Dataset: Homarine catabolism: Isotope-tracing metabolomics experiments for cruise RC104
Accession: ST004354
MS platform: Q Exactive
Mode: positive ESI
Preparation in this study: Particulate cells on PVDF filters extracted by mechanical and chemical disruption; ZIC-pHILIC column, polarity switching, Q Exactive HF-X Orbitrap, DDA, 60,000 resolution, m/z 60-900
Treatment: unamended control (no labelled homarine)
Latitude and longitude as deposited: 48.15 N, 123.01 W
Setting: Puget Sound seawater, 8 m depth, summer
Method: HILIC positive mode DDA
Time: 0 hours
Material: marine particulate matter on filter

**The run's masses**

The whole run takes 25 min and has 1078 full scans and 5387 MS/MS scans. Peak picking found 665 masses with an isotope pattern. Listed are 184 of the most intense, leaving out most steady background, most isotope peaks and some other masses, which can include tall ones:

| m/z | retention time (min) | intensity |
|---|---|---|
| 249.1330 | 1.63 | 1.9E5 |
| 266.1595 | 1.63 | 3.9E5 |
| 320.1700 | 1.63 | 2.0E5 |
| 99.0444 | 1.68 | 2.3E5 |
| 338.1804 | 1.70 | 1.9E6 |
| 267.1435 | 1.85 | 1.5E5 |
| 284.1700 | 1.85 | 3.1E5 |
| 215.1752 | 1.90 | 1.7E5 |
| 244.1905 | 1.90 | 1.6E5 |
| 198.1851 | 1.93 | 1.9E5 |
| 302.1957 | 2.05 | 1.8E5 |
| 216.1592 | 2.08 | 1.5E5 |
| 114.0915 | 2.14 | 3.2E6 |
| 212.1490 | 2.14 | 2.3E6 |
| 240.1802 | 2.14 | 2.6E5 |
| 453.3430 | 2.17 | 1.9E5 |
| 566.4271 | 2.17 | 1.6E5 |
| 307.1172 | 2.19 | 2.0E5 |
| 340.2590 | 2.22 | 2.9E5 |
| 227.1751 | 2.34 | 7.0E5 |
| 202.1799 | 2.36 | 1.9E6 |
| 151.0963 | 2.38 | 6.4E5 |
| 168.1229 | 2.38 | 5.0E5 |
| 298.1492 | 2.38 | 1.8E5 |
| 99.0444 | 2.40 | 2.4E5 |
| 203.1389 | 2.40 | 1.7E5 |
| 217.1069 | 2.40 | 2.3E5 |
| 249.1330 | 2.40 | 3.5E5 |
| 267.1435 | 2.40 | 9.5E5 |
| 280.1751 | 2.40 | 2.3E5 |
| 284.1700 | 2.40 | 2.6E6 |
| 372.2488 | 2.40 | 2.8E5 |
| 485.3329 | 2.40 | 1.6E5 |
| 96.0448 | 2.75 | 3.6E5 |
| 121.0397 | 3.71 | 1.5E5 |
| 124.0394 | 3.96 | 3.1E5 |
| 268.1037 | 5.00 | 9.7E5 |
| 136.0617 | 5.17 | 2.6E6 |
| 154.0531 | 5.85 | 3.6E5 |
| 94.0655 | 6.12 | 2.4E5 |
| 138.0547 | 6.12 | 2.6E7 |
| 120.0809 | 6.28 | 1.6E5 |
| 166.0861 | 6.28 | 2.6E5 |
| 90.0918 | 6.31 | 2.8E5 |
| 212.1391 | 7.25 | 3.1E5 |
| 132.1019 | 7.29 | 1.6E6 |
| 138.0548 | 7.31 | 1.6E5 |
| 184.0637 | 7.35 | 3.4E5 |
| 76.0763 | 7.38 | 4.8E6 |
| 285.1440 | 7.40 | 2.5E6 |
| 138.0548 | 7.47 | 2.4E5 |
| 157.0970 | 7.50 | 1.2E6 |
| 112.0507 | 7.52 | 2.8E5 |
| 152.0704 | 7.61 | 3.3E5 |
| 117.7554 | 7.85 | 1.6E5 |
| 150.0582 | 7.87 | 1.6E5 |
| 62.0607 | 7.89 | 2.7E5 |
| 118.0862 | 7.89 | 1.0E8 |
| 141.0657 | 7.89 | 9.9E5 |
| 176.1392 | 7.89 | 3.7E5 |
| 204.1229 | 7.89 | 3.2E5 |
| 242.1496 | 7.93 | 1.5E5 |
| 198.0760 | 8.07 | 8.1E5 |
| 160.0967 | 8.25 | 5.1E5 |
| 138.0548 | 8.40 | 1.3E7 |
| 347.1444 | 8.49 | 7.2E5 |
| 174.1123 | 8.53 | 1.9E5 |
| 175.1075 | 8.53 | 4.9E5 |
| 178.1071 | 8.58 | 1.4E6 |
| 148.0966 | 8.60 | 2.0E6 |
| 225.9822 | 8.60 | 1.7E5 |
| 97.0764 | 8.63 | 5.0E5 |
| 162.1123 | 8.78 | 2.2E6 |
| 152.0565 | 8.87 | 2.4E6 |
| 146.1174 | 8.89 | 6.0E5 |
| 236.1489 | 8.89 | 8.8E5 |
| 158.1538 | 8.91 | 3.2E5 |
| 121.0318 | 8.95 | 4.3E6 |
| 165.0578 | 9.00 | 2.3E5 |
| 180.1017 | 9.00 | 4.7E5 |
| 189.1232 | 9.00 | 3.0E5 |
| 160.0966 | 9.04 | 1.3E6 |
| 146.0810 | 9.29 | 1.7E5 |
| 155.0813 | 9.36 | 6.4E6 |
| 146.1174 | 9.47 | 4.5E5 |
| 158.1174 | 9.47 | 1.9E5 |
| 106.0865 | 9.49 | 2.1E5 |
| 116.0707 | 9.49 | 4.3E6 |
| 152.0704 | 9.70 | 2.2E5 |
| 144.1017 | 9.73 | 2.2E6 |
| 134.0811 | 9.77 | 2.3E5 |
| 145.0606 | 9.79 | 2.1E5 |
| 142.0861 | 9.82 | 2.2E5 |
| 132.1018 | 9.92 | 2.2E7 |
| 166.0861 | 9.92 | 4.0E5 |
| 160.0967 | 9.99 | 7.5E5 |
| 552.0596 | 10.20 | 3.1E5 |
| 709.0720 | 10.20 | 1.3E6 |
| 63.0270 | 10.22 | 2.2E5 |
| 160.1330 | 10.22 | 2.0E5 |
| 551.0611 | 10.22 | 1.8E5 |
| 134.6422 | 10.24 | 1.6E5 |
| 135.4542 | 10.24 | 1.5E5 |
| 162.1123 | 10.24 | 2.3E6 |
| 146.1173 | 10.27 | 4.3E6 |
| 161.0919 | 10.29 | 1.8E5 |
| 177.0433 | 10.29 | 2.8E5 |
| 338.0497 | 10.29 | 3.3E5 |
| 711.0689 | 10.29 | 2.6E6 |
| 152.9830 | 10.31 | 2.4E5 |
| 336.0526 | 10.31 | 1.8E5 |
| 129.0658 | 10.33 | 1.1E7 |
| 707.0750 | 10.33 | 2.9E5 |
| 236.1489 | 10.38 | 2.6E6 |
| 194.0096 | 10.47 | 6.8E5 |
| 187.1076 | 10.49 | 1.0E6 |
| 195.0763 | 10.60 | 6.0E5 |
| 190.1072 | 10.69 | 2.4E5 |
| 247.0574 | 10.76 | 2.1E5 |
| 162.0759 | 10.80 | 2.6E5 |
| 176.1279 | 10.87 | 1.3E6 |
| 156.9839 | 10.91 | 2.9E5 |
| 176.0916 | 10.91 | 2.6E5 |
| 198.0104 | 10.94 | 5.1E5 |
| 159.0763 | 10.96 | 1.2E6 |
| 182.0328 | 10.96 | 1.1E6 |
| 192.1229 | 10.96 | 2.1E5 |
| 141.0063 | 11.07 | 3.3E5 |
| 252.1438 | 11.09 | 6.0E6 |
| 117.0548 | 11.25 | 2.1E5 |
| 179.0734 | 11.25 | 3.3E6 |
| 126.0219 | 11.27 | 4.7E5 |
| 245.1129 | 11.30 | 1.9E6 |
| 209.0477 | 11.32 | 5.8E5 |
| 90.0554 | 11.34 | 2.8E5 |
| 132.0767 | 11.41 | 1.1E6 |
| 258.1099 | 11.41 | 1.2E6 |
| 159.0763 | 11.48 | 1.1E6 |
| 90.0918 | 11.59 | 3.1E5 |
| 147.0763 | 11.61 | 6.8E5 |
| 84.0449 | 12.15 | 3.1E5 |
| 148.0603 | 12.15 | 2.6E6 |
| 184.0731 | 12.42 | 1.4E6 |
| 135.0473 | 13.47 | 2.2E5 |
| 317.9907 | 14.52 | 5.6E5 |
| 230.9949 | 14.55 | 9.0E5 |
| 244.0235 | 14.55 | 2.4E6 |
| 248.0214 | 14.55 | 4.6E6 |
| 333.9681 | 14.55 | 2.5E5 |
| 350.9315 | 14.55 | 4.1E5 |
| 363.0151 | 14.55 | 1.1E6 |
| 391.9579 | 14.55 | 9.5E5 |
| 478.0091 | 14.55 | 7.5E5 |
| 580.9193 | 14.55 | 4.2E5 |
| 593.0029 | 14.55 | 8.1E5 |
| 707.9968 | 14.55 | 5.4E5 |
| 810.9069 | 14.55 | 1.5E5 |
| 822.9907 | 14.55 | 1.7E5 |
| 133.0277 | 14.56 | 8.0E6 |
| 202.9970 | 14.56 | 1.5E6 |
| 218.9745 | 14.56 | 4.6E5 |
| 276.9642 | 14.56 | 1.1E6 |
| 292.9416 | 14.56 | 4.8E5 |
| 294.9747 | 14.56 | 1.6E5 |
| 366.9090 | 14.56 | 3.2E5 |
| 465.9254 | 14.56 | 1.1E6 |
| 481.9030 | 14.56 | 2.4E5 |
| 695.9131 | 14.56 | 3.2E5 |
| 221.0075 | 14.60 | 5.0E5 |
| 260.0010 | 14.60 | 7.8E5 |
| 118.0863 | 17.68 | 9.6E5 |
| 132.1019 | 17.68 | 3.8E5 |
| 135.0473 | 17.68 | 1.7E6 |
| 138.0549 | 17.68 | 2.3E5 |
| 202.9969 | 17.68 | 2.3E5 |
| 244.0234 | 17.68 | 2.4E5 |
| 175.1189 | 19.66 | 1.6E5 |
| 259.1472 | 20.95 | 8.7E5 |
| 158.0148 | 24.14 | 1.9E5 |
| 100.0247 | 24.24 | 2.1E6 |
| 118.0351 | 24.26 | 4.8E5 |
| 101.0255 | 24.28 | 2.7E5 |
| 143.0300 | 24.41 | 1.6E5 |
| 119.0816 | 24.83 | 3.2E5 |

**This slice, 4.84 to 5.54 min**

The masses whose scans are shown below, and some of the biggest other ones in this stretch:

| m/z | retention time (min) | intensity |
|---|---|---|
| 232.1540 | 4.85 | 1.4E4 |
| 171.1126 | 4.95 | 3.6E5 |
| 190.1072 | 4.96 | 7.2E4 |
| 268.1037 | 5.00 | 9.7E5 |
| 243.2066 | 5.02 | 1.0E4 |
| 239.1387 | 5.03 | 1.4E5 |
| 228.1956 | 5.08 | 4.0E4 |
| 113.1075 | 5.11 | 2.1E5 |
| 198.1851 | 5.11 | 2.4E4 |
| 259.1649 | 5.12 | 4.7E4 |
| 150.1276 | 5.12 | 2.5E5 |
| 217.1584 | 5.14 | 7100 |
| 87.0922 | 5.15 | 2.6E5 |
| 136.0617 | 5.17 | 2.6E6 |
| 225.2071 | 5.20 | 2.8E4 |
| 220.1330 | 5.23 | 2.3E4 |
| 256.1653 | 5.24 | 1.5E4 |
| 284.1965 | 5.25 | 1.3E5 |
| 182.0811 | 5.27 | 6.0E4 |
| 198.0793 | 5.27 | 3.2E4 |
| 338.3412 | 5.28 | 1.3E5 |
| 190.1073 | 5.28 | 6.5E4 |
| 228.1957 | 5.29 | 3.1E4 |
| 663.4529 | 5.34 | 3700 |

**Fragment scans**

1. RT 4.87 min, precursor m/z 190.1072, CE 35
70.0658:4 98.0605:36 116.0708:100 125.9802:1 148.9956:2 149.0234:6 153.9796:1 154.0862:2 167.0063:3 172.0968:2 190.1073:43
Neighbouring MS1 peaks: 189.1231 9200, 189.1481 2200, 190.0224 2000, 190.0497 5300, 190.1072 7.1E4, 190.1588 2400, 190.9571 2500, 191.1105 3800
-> Ion formula C8H16NO4+; adduct and structure open. Likely class: Carboxylic acids and derivatives.
Assigned peaks: 98.0605 C5H8NO+ (loss of C3H8O3); 116.0708 C5H10NO2+ (loss of C3H6O2); 190.1073 C8H16NO4+ (precursor)

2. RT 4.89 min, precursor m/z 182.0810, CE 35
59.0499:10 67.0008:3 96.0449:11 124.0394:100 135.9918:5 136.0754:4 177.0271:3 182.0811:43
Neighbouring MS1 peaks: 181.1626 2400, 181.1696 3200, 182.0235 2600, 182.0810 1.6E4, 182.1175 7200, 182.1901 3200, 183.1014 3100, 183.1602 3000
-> Likely formula C9H11NO3 ([M+H]+, ion C9H12NO3+). Likely class: Pyridines and derivatives.
Candidates for C9H11NO3 [M+H]+, with the chance of each: 0.19 2-methoxyethyl pyridine-2-carboxylate, COCCOC(=O)c1ccccn1; 0.06 3-hydroxypropyl pyridine-2-carboxylate, O=C(OCCCO)c1ccccn1; 0.75 none of these
Assigned peaks: 59.0499 C3H7O+; 96.0449 C5H6NO+ (loss of C4H6O2); 124.0394 C6H6NO2+ (loss of C3H6O); 182.0811 C9H12NO3+ (precursor)

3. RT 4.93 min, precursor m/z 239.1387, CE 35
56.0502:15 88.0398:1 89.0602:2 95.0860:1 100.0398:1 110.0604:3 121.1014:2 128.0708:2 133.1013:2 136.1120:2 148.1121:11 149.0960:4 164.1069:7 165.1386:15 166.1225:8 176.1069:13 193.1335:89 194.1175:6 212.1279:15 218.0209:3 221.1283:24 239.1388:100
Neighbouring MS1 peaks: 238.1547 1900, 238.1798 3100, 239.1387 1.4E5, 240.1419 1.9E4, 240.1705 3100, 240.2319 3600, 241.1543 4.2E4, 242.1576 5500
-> Ion formula C12H19N2O3+; adduct and structure open. Likely class: Carboxylic acids and derivatives.
Candidates for C12H18N2O3 [M+H]+, with the chance of each: 0.04 O=C(O)C1C2CNCC(C2)C2CCCC(=O)N21; 0.04 2-amino-6-(2-formyl-5-methylpyrrol-1-yl)hexanoic acid, Cc1ccc(C=O)n1CCCCC(N)C(=O)O (in silico); 0.03 O=C(O)C1CC2(CN1)CC1(CCCC1)NC2=O; 0.89 none of these
Assigned peaks: 56.0502 C3H6N+; 148.1121 C10H14N+ (loss of C2H5NO3); 149.0960 C10H13O+ (loss of C2H6N2O2); 164.1069 C10H14NO+ (loss of C2H5NO2); 165.1386 C10H17N2+ (loss of C2H2O3); 166.1225 C10H16NO+ (loss of C2H3NO2); 176.1069 C11H14NO+ (loss of CH5NO2); 193.1335 C11H17N2O+ (loss of CH2O2); 194.1175 C11H16NO2+ (loss of CH3NO); 212.1279 C11H18NO3+ (loss of HCN); 221.1283 C12H17N2O2+ (loss of H2O); 239.1388 C12H19N2O3+ (precursor)

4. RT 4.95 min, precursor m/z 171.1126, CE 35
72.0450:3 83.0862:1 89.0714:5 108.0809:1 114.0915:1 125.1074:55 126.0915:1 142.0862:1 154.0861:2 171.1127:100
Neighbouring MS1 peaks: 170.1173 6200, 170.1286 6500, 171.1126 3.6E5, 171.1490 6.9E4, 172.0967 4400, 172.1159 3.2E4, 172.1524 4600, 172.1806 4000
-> Likely formula C8H14N2O2 ([M+H]+, ion C8H15N2O2+). Likely class: Carboxylic acids and derivatives.
Assigned peaks: 72.0450 C3H6NO+ (loss of C5H9NO); 89.0714 C3H9N2O+ (loss of C5H6O); 125.1074 C7H13N2+ (loss of CH2O2); 171.1127 C8H15N2O2+ (precursor)

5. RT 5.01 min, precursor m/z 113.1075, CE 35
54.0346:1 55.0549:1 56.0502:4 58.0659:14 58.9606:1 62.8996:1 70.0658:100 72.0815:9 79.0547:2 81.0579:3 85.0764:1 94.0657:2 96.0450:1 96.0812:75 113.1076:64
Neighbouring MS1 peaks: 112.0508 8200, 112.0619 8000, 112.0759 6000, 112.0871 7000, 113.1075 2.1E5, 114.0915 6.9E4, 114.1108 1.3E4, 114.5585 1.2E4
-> Likely formula C6H12N2 ([M+H]+, ion C6H13N2+).
Assigned peaks: 58.0659 C3H8N+ (loss of C3H5N); 70.0658 C4H8N+ (loss of C2H5N); 72.0815 C4H10N+ (loss of C2H3N); 96.0812 C6H10N+ (loss of NH3); 113.1076 C6H13N2+ (precursor)

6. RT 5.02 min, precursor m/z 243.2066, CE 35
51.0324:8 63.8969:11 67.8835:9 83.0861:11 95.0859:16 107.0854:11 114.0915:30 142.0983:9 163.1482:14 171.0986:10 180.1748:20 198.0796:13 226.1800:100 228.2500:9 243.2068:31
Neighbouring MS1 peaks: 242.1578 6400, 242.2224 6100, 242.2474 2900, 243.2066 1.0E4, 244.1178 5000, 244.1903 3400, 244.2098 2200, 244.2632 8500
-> Ion formula C13H27N2O2+; adduct and structure open.
Assigned peaks: 83.0861 C6H11+; 95.0859 C7H11+; 107.0854 C8H11+; 114.0915 C6H12NO+; 163.1482 C12H19+; 180.1748 C12H22N+ (loss of CH5NO2); 226.1800 C13H24NO2+ (loss of NH3); 243.2068 C13H27N2O2+ (precursor)

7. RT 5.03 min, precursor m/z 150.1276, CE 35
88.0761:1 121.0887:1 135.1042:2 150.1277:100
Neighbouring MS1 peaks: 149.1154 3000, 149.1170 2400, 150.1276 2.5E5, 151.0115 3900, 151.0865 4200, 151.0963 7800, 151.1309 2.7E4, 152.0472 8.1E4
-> Ion formula C10H16N+; adduct and structure open.
Assigned peaks: 121.0887 C8H11N+•; 135.1042 C9H13N+•; 150.1277 C10H16N+ (precursor)

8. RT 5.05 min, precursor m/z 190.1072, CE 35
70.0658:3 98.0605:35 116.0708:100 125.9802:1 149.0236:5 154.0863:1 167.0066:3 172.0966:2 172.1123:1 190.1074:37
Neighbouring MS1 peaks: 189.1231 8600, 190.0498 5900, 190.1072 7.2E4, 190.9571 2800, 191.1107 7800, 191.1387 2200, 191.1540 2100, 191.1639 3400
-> Ion formula C8H16NO4+; adduct and structure open. Likely class: Carboxylic acids and derivatives.
Assigned peaks: 98.0605 C5H8NO+ (loss of C3H8O3); 116.0708 C5H10NO2+ (loss of C3H6O2); 190.1074 C8H16NO4+ (precursor)

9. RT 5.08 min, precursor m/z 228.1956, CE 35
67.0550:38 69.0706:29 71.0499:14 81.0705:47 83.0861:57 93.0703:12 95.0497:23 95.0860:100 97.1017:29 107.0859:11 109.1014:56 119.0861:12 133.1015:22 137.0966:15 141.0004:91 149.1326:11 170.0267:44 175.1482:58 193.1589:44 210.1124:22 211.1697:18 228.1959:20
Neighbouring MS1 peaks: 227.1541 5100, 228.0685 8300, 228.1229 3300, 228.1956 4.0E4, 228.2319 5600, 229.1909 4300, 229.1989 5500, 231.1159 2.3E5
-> Ion formula C13H26NO2+; adduct and structure open.
Assigned peaks: 67.0550 C5H7+; 69.0706 C5H9+; 71.0499 C4H7O+; 81.0705 C6H9+; 83.0861 C6H11+; 93.0703 C7H9+; 95.0497 C6H7O+; 95.0860 C7H11+; 97.1017 C7H13+; 107.0859 C8H11+; 109.1014 C8H13+; 119.0861 C9H11+; 133.1015 C10H13+; 149.1326 C11H17+; 175.1482 C13H19+ (loss of 2 H2O + NH3); 193.1589 C13H21O+ (loss of H2O + NH3); 211.1697 C13H23O2+ (loss of NH3); 228.1959 C13H26NO2+ (precursor)

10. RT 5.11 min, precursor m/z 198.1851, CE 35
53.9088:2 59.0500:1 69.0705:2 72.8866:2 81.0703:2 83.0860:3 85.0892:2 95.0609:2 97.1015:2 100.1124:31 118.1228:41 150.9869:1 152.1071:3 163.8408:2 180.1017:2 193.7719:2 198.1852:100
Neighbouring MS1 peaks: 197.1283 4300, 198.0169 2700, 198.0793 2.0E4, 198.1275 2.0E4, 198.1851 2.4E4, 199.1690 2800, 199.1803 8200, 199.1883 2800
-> Ion formula C12H24NO+; adduct and structure open.
Assigned peaks: 69.0705 C5H9+; 81.0703 C6H9+; 83.0860 C6H11+; 97.1015 C7H13+; 100.1124 C6H14N+ (loss of C6H10O); 118.1228 C6H16NO+ (loss of C6H8); 198.1852 C12H24NO+ (precursor)

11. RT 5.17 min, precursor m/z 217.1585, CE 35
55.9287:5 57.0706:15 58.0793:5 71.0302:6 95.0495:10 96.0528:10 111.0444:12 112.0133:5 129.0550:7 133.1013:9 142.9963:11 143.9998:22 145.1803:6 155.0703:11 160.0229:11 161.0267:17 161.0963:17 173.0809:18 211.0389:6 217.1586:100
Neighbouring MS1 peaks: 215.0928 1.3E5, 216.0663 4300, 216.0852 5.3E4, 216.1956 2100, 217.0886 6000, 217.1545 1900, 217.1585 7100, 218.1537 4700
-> Ion formula probably C15H21O+. This spectrum alone may not be enough to confirm it. The spectrum may be mixed.

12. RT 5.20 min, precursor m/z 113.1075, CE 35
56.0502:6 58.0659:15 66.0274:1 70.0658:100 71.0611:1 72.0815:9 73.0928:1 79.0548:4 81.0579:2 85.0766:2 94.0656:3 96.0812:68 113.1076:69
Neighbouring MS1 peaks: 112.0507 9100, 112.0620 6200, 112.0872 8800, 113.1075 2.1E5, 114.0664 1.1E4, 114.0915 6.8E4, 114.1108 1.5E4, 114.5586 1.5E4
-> Likely formula C6H12N2 ([M+H]+, ion C6H13N2+).
Assigned peaks: 56.0502 C3H6N+ (loss of C3H7N); 58.0659 C3H8N+ (loss of C3H5N); 70.0658 C4H8N+ (loss of C2H5N); 72.0815 C4H10N+ (loss of C2H3N); 96.0812 C6H10N+ (loss of NH3); 113.1076 C6H13N2+ (precursor)

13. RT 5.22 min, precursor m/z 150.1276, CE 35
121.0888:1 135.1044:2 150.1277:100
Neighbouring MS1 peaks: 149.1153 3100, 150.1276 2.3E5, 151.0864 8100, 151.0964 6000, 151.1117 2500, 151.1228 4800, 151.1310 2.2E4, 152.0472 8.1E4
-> Ion formula C10H16N+; adduct and structure open.
Assigned peaks: 121.0888 C8H11N+•; 135.1044 C9H13N+•; 150.1277 C10H16N+ (precursor)

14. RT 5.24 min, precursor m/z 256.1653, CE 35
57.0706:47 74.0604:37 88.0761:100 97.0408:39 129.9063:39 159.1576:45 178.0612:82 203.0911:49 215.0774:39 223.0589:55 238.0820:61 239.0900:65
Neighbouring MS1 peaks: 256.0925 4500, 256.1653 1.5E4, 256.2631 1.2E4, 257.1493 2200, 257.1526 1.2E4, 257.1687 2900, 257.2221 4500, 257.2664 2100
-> Ion formula C12H22N3O3+; adduct and structure open. Another ion of the same compound would help confirm this. The spectrum may be mixed.

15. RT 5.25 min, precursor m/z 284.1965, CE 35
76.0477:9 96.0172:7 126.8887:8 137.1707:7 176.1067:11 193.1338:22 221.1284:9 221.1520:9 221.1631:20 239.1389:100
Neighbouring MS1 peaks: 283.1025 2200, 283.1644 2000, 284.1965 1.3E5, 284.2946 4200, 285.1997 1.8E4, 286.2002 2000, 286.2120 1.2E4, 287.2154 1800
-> Ion formula probably C14H26N3O3+.
Assigned peaks: 176.1067 C11H14NO+; 193.1338 C11H17N2O+ (loss of C3H9NO2); 221.1284 C12H17N2O2+; 239.1389 C12H19N2O3+ (loss of C2H7N)

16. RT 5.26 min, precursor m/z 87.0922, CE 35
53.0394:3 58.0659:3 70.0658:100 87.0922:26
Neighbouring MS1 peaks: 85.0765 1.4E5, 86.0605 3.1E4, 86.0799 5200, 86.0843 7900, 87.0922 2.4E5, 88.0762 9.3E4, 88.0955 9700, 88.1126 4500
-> Likely formula C4H10N2 ([M+H]+, ion C4H11N2+).
Candidates for C4H10N2 [M+H]+, with the chance of each: 0.11 2-methylprop-1-ene-1,1-diamine, CC(C)=C(N)N; 0.04 1-imino-2-methylpropan-2-amine, CC(C)(N)C=N; 0.04 but-3-ene-1,1-diamine, C=CCC(N)N; 0.04 2-(methylideneamino)propan-2-amine, C=NC(C)(C)N; 0.03 pyrrolidin-3-amine, NC1CCNC1; 0.74 none of these
Assigned peaks: 70.0658 C4H8N+ (loss of NH3); 87.0922 C4H11N2+ (precursor)

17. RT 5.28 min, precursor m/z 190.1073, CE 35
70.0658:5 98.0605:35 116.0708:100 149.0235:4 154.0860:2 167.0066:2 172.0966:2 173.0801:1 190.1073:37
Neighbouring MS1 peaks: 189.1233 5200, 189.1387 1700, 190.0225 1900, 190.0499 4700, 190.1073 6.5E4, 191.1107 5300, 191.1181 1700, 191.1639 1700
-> Ion formula C8H16NO4+; adduct and structure open. Likely class: Carboxylic acids and derivatives.
Assigned peaks: 70.0658 C4H8N+; 98.0605 C5H8NO+ (loss of C3H8O3); 116.0708 C5H10NO2+ (loss of C3H6O2); 190.1073 C8H16NO4+ (precursor)

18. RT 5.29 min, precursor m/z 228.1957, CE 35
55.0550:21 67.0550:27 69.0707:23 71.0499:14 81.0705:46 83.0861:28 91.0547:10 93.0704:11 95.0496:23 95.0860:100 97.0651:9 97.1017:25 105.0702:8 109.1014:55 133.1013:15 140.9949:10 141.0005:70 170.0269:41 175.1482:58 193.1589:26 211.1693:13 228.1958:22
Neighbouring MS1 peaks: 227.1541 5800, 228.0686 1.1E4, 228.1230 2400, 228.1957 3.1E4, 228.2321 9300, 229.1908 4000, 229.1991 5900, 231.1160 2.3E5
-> Ion formula C13H26NO2+; adduct and structure open.
Assigned peaks: 55.0550 C4H7+; 67.0550 C5H7+; 69.0707 C5H9+; 71.0499 C4H7O+; 81.0705 C6H9+; 83.0861 C6H11+; 91.0547 C7H7+; 93.0704 C7H9+; 95.0496 C6H7O+; 95.0860 C7H11+; 97.0651 C6H9O+; 97.1017 C7H13+; 105.0702 C8H9+; 109.1014 C8H13+; 133.1013 C10H13+; 175.1482 C13H19+ (loss of 2 H2O + NH3); 193.1589 C13H21O+ (loss of H2O + NH3); 211.1693 C13H23O2+ (loss of NH3); 228.1958 C13H26NO2+ (precursor)

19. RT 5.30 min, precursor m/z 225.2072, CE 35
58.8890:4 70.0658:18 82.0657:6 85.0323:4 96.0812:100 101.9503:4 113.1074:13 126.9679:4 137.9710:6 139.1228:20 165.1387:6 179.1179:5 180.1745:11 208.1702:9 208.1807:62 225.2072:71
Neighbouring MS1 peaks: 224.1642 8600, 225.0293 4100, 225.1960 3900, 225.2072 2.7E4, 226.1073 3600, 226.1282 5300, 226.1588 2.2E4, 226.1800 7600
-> Likely formula C12H24N4 ([M+H]+, ion C12H25N4+).
Candidates for C12H24N4 [M+H]+, with the chance of each: 0.14 CC1CC2NC(C)NC3NC(C)CC(N1)C23; 0.10 5,12-dimethyl-1,4,8,11-tetrazacyclotetradeca-4,11-diene, CC1=NCCNCCC(C)=NCCNCC1; 0.04 CC1CC2NC(C)CC3NC(C)CC(N1)N32; 0.72 none of these
Assigned peaks: 70.0658 C4H8N+; 82.0657 C5H8N+; 96.0812 C6H10N+; 113.1074 C6H13N2+; 139.1228 C8H15N2+ (loss of C4H10N2); 165.1387 C10H17N2+ (loss of C2H8N2); 208.1807 C12H22N3+ (loss of NH3); 225.2072 C12H25N4+ (precursor)

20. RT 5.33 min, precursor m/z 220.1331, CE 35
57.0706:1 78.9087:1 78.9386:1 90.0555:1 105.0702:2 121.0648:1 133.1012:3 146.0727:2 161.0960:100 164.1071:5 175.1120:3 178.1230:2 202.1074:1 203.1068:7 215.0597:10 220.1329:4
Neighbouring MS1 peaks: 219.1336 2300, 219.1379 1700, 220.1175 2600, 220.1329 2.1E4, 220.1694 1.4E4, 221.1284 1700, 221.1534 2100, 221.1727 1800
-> Ion formula C13H18NO2+; adduct and structure open.
Assigned peaks: 161.0960 C11H13O+ (loss of C2H5NO); 164.1071 C10H14NO+ (loss of C3H4O); 203.1068 C13H15O2+ (loss of NH3); 220.1329 C13H18NO2+ (precursor)

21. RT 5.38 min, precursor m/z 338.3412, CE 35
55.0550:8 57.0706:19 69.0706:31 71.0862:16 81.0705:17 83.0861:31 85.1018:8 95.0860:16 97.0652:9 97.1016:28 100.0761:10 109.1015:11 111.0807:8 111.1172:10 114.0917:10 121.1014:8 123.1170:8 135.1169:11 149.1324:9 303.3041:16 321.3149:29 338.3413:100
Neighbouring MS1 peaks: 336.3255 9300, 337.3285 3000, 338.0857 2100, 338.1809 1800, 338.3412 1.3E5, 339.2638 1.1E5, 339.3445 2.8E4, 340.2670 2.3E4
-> Likely formula C22H43NO ([M+H]+, ion C22H44NO+). Likely class: Fatty Acyls.
Assigned peaks: 55.0550 C4H7+; 57.0706 C4H9+; 69.0706 C5H9+; 71.0862 C5H11+; 81.0705 C6H9+; 83.0861 C6H11+; 85.1018 C6H13+; 95.0860 C7H11+; 97.0652 C6H9O+; 97.1016 C7H13+; 100.0761 C5H10NO+; 109.1015 C8H13+; 111.0807 C7H11O+; 111.1172 C8H15+; 114.0917 C6H12NO+; 121.1014 C9H13+; 123.1170 C9H15+; 135.1169 C10H15+; 149.1324 C11H17+; 338.3413 C22H44NO+ (precursor)

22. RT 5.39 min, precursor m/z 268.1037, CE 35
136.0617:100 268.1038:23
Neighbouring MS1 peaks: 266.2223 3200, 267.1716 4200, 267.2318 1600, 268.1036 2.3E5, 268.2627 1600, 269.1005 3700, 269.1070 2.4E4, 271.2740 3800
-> Ion formula C10H14N5O4+; adduct and structure open. This scan alone may not settle the call.
Candidates for C10H13N5O4 [M+H]+, with the chance of each: 0.11 2-(hydroxymethyl)-5-(2-imino-1H-purin-9-yl)oxolane-3,4-diol, N=c1nc2c(c[nH]1)ncn2C1OC(CO)C(O)C1O; 0.06 Adenosine, Nc1ncnc2c1ncn2C1OC(CO)C(O)C1O; 0.05 2-(6-aminopurin-9-yl)-5-methoxyoxolane-3,4-diol, COC1OC(n2cnc3c(N)ncnc32)C(O)C1O; 0.03 Nc1nncc2c1ncn2C1OC(CO)C(O)C1O; 0.75 none of these
Assigned peaks: 136.0617 C5H6N5+; 268.1038 C10H14N5O4+ (precursor)

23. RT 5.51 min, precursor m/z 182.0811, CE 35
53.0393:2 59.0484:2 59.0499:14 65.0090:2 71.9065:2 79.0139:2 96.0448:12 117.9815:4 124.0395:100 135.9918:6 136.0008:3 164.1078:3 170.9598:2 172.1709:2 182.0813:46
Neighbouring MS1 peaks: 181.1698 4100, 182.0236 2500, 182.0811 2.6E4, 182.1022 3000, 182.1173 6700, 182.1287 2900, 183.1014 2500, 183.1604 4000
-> Likely formula C9H11NO3 ([M+H]+, ion C9H12NO3+). Likely class: Pyridines and derivatives.
Candidates for C9H11NO3 [M+H]+, with the chance of each: 0.19 2-methoxyethyl pyridine-2-carboxylate, COCCOC(=O)c1ccccn1; 0.06 3-hydroxypropyl pyridine-2-carboxylate, O=C(OCCCO)c1ccccn1; 0.75 none of these
Assigned peaks: 59.0499 C3H7O+; 96.0448 C5H6NO+ (loss of C4H6O2); 124.0395 C6H6NO2+ (loss of C3H6O); 182.0813 C9H12NO3+ (precursor)

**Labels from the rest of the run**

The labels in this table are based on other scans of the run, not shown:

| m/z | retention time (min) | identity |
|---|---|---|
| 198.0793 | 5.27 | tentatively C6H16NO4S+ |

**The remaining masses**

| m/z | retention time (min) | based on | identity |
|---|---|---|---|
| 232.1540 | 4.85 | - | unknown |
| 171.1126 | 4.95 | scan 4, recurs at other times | probably C8H14N2O2 [M+H]+ (perhaps background, or a peak's tail) |
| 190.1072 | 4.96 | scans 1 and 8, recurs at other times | C8H16NO4+ (perhaps background, or a peak's tail) |
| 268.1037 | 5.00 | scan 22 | probably C10H14N5O4+ |
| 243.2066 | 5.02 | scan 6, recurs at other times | C13H27N2O2+ (perhaps background, or a peak's tail) |
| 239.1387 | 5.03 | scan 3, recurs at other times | C12H19N2O3+ (perhaps background, or a peak's tail) |
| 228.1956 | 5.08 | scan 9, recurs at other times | C13H26NO2+ (perhaps background, or a peak's tail) |
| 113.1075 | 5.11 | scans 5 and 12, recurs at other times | probably C6H12N2 [M+H]+ (perhaps background, or a peak's tail) |
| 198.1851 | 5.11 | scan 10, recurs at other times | C12H24NO+ (perhaps background, or a peak's tail) |
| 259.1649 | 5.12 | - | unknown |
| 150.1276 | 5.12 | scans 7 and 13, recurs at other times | C10H16N+ (perhaps background, or a peak's tail) |
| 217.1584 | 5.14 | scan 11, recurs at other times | tentatively C15H21O+ (the spectrum may be mixed) (perhaps background, or a peak's tail) |
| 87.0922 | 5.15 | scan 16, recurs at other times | probably C4H10N2 [M+H]+ (perhaps background, or a peak's tail) |
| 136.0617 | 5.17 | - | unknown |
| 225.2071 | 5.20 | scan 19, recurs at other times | probably C12H24N4 [M+H]+ (perhaps background, or a peak's tail) |
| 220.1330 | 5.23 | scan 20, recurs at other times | C13H18NO2+ (perhaps background, or a peak's tail) |
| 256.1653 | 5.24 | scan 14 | probably C12H22N3O3+ (the spectrum may be mixed) |
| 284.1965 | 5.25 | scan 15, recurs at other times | tentatively C14H26N3O3+ (perhaps background, or a peak's tail) |
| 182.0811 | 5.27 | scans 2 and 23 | probably C9H11NO3 [M+H]+ |
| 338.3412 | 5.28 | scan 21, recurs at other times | probably C22H43NO [M+H]+ (perhaps background, or a peak's tail) |
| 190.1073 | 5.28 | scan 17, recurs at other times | C8H16NO4+ (perhaps background, or a peak's tail) |
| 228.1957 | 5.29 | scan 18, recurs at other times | C13H26NO2+ (perhaps background, or a peak's tail) |
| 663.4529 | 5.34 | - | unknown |